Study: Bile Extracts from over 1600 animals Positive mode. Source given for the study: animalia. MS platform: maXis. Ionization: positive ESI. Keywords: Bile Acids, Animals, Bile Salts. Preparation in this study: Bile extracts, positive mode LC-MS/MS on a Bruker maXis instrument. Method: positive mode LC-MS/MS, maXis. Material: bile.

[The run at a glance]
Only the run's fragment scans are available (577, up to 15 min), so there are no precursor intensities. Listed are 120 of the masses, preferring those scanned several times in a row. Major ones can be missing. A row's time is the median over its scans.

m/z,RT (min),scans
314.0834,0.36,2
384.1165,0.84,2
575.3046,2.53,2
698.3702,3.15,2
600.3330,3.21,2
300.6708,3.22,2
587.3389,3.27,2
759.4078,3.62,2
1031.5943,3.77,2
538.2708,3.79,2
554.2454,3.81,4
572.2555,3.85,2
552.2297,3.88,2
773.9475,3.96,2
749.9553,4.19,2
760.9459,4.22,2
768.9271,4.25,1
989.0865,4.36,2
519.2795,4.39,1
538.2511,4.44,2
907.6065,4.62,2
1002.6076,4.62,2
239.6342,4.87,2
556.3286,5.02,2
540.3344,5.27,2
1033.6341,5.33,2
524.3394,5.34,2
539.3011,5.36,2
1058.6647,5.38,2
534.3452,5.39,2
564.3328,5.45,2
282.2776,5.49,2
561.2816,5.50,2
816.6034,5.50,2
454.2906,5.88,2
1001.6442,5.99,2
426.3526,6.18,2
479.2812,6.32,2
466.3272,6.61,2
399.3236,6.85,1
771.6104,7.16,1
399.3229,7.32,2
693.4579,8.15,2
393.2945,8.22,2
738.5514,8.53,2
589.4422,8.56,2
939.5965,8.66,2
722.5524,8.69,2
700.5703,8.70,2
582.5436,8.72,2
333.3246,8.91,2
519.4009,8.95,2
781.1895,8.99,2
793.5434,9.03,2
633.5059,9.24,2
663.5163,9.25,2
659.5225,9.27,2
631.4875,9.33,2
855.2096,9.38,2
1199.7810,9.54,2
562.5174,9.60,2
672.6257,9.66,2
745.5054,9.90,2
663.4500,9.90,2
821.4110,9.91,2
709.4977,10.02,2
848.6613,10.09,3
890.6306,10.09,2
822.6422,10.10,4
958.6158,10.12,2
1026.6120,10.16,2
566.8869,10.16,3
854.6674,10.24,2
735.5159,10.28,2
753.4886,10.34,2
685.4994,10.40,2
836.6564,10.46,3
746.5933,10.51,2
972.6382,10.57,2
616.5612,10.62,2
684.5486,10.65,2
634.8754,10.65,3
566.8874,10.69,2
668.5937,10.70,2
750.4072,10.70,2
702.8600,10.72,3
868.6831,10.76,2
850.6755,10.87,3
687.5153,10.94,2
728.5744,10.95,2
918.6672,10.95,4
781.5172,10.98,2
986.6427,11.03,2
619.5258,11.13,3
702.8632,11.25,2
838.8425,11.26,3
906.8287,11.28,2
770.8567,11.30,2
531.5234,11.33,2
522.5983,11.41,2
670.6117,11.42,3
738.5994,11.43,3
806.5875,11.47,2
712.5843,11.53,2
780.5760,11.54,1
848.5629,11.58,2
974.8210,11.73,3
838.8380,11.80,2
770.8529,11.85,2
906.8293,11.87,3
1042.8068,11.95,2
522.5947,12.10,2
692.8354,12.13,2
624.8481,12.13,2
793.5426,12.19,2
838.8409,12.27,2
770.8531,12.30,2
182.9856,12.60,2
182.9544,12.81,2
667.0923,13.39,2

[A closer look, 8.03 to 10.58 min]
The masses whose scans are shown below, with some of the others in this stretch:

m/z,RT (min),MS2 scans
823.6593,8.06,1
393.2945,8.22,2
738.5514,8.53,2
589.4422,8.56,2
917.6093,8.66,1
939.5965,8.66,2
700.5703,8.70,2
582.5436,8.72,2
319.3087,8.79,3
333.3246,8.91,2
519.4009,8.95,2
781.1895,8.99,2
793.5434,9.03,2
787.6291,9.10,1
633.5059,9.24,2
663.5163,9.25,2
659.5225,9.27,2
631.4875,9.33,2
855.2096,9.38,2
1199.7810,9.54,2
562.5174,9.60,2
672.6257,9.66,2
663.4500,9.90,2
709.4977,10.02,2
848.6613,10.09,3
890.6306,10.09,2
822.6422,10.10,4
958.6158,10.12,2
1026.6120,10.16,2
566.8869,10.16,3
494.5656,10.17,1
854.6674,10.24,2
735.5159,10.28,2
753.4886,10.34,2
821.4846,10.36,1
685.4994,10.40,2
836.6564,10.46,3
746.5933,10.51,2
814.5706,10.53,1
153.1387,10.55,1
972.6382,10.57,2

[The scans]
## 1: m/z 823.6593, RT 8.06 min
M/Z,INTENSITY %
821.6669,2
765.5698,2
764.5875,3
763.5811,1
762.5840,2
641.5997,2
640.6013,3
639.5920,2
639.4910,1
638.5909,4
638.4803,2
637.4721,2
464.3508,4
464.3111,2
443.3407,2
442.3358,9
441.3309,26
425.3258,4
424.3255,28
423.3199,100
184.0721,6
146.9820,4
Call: Composition C54H88NaO4+; not identified further.

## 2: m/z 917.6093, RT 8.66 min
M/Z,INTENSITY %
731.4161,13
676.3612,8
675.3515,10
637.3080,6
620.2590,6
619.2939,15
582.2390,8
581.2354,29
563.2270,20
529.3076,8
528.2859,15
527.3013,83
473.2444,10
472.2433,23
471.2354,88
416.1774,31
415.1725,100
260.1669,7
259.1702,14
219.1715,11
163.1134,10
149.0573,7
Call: Likely CC(C)(C)c1cc(CCC(=O)OCC(CO)(COC(=O)CCc2cc(C(C)(C)C)c(O)c(C(C)(C)C)c2)COC(=O)CCc2cc(C(C)(C)C)c(O)c(C(C)(C)C)c2)cc(C(C)(C)C)c1O (C56H84O10, [M+H]+).
Fragment ions:
- 731.4161: C44H59O9+
- 675.3515: C40H51O9+
- 619.2939: C36H43O9+
- 581.2354: C32H37O10+
- 563.2270: C32H35O9+
- 527.3013: C31H43O7+
- 259.1702: C17H23O2+
- 219.1715: C15H23O+ from *Cc1cc(C(C)(C)C)c(O)c(C(C)(C)C)c1
Possible structures for C56H84O10 [M+H]+ (probability):
- 70% CC(C)(C)c1cc(CCC(=O)OCC(CO)(COC(=O)CCc2cc(C(C)(C)C)c(O)c(C(C)(C)C)c2)COC(=O)CCc2cc(C(C)(C)C)c(O)c(C(C)(C)C)c2)cc(C(C)(C)C)c1O
- 30% none of these

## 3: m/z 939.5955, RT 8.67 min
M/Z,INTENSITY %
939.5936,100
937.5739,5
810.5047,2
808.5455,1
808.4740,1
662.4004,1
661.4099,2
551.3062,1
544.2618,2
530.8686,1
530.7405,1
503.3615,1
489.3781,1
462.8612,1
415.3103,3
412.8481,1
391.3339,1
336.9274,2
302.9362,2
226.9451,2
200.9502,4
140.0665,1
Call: Appears at about the same time as scan 2, and together they fit one molecule, C56H84O10, as [M+H]+ there and [M+Na]+ here. Without that clue: Best ion formula, uncertain: C49H89NaO13P+. A better scan would help confirm this.

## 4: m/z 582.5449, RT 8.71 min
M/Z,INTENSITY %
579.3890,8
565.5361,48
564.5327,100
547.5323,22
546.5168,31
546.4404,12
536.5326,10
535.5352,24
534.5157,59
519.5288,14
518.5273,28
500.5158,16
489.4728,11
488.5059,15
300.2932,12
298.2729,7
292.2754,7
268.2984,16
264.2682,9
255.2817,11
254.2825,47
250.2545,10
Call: Best ion formula, uncertain: C36H72NO4+.
Fragment ions:
- 564.5327: C36H70NO3+ (loss of H2O)
- 546.5168: C36H68NO2+ (loss of 2 H2O)
- 536.5326: C35H70NO2+ (loss of CH2O2)
- 518.5273: C35H68NO+ (loss of CH2O2 + H2O)
- 500.5158: C35H66N+
- 298.2729: C18H36NO2+
- 268.2984: C18H38N+
- 264.2682: C18H34N+
- 254.2825: C17H36N+
- 250.2545: C17H32N+

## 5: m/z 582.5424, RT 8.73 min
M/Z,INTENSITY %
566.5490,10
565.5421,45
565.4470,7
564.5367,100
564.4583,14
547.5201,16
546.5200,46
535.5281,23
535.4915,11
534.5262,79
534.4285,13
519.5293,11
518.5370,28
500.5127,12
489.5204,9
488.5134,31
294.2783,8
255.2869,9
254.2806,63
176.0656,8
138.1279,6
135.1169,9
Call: Ion C36H72NO4+, likely [M+H]+ of C36H71NO4; structure open.
Fragment ions:
- 564.5367: C36H70NO3+ (loss of H2O)
- 546.5200: C36H68NO2+ (loss of 2 H2O)
- 534.5262: C35H68NO2+ (loss of CH4O2)
- 500.5127: C35H66N+
- 488.5134: C34H66N+ (loss of C2H6O4)
- 294.2783: C19H36NO+
- 254.2806: C17H36N+
- 138.1279: C9H16N+
- 135.1169: C10H15+
Possible structures for C36H71NO4 [M+H]+ (probability):
- 7% CCCCCCCCCCCCCC=CC(O)C(CO)NC(CCCCCCCCCCCCCCCC)C(=O)O (in silico)
- 93% none of these

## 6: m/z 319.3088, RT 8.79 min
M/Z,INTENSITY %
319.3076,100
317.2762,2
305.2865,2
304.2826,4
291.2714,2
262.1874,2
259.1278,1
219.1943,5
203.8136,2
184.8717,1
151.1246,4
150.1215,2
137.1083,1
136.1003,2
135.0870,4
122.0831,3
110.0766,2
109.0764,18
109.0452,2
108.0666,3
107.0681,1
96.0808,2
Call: Best ion formula, uncertain: C21H39N2+. A better scan would help confirm this.
Fragment ions:
- 319.3076: C21H39N2+ precursor
- 137.1083: C8H13N2+
- 109.0764: C6H9N2+
- 96.0808: C6H10N+

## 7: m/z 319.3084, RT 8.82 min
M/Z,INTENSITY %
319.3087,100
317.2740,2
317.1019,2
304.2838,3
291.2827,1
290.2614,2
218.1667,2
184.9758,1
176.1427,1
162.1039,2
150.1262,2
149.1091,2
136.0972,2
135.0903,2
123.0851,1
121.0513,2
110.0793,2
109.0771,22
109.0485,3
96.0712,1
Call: Best ion formula, uncertain: C21H39N2+. A better scan would help confirm this.
Fragment ions:
- 319.3087: C21H39N2+ precursor
- 176.1427: C12H18N+
- 150.1262: C10H16N+
- 135.0903: C8H11N2+
- 109.0771: C6H9N2+

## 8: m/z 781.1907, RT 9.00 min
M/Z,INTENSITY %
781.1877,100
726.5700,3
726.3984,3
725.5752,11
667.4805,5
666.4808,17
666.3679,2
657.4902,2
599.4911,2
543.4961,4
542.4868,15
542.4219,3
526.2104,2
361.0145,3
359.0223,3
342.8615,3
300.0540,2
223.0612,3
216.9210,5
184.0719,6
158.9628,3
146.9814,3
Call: Reads as siloxane background ion. A better scan would help confirm this.

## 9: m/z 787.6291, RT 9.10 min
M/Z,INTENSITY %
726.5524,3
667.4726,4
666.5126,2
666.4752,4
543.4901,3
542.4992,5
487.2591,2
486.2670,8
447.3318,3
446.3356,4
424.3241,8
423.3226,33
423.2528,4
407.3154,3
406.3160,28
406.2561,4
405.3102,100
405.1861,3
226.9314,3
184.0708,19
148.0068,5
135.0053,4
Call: Composition C54H84NaO2+; not identified further. A better scan would help confirm this.

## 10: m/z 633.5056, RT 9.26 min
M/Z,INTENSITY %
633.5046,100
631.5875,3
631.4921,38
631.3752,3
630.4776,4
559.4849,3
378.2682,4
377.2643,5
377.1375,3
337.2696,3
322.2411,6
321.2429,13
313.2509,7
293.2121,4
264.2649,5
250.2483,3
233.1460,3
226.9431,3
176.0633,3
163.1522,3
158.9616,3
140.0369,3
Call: Best ion formula, uncertain: C37H70NaO6+. A better scan would help confirm this.

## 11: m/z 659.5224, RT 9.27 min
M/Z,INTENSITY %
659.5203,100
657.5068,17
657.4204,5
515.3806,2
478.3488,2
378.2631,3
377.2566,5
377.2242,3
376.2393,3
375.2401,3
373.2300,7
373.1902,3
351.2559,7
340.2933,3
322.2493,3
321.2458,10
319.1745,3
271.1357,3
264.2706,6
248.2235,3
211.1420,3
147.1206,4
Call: Best ion formula, uncertain: C39H72NaO6+. A better scan would help confirm this.

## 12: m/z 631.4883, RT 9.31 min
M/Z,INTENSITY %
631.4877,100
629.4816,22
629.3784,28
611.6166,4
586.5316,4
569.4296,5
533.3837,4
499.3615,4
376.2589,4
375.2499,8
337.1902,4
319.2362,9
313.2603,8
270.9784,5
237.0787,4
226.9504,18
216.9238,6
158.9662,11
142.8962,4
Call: Composition C37H68NaO6+; not identified further. A better scan would help confirm this.

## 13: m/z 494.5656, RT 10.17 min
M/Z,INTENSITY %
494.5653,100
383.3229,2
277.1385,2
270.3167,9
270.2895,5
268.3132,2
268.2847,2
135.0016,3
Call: Best ion formula, uncertain: C34H72N+.

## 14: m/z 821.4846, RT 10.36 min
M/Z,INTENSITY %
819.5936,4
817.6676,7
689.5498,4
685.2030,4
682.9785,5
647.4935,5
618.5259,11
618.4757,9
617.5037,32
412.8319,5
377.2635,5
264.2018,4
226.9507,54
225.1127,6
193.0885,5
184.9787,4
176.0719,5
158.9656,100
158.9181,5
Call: Best ion formula, uncertain: C36H78NaO14P2+. The selected precursor is its M+2 isotope peak.

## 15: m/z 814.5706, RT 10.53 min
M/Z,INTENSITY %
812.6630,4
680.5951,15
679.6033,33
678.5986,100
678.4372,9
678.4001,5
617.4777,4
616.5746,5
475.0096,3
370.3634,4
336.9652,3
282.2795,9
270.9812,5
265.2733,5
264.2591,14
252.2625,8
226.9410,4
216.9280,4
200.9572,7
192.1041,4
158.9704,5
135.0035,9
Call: Best ion formula, uncertain: C48H81NO7P+. Another ion of the same compound would help confirm this.

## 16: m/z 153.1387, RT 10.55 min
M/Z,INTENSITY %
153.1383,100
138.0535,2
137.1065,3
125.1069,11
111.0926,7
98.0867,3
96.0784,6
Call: Composition C9H17N2+; not identified further.
Fragment ions:
- 153.1383: C9H17N2+ precursor
- 137.1065: C8H13N2+ (loss of CH4)
- 125.1069: C7H13N2+ (loss of C2H4)
- 111.0926: C6H11N2+ (loss of C3H6)

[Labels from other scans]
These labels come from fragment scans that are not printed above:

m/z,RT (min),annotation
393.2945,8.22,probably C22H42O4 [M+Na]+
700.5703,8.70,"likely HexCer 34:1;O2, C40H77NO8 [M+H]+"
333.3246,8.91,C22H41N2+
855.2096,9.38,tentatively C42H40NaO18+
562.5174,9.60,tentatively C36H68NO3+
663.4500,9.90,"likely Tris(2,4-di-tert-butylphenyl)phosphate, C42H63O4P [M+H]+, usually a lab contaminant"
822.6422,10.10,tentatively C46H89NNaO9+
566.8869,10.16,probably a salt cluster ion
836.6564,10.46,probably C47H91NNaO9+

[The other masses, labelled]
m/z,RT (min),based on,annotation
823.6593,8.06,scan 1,C54H88NaO4+
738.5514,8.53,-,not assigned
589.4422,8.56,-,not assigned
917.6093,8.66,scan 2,"likely CC(C)(C)c1cc(CCC(=O)OCC(CO)(COC(=O)CCc2cc(C(C)(C)C)c(O)c(C(C)(C)C)c2)COC(=O)CCc2cc(C(C)(C)C)c(O)c(C(C)(C)C)c2)cc(C(C)(C)C)c1O, C56H84O10 [M+H]+, usually a lab contaminant"
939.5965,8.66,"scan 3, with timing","tentatively C49H89NaO13P+, though it may just be [M+Na]+ of the molecule that gives 917.6093 (C56H84O10), usually a lab contaminant"
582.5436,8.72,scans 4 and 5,probably C36H71NO4 [M+H]+
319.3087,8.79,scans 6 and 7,tentatively C21H39N2+
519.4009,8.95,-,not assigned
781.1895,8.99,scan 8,probably a siloxane background ion
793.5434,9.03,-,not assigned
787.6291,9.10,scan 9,probably C54H84NaO2+
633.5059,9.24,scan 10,tentatively C37H70NaO6+
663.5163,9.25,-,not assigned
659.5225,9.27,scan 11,tentatively C39H72NaO6+
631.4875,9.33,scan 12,probably C37H68NaO6+
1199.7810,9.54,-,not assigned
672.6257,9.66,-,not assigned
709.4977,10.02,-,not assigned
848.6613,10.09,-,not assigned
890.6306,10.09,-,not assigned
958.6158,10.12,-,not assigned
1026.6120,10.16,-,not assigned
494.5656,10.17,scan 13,tentatively C34H72N+
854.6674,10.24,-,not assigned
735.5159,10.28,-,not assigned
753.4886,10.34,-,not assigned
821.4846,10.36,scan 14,perhaps an isotope peak of C36H78NaO14P2+
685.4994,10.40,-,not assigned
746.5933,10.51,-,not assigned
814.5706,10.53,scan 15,tentatively C48H81NO7P+
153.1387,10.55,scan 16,C9H17N2+
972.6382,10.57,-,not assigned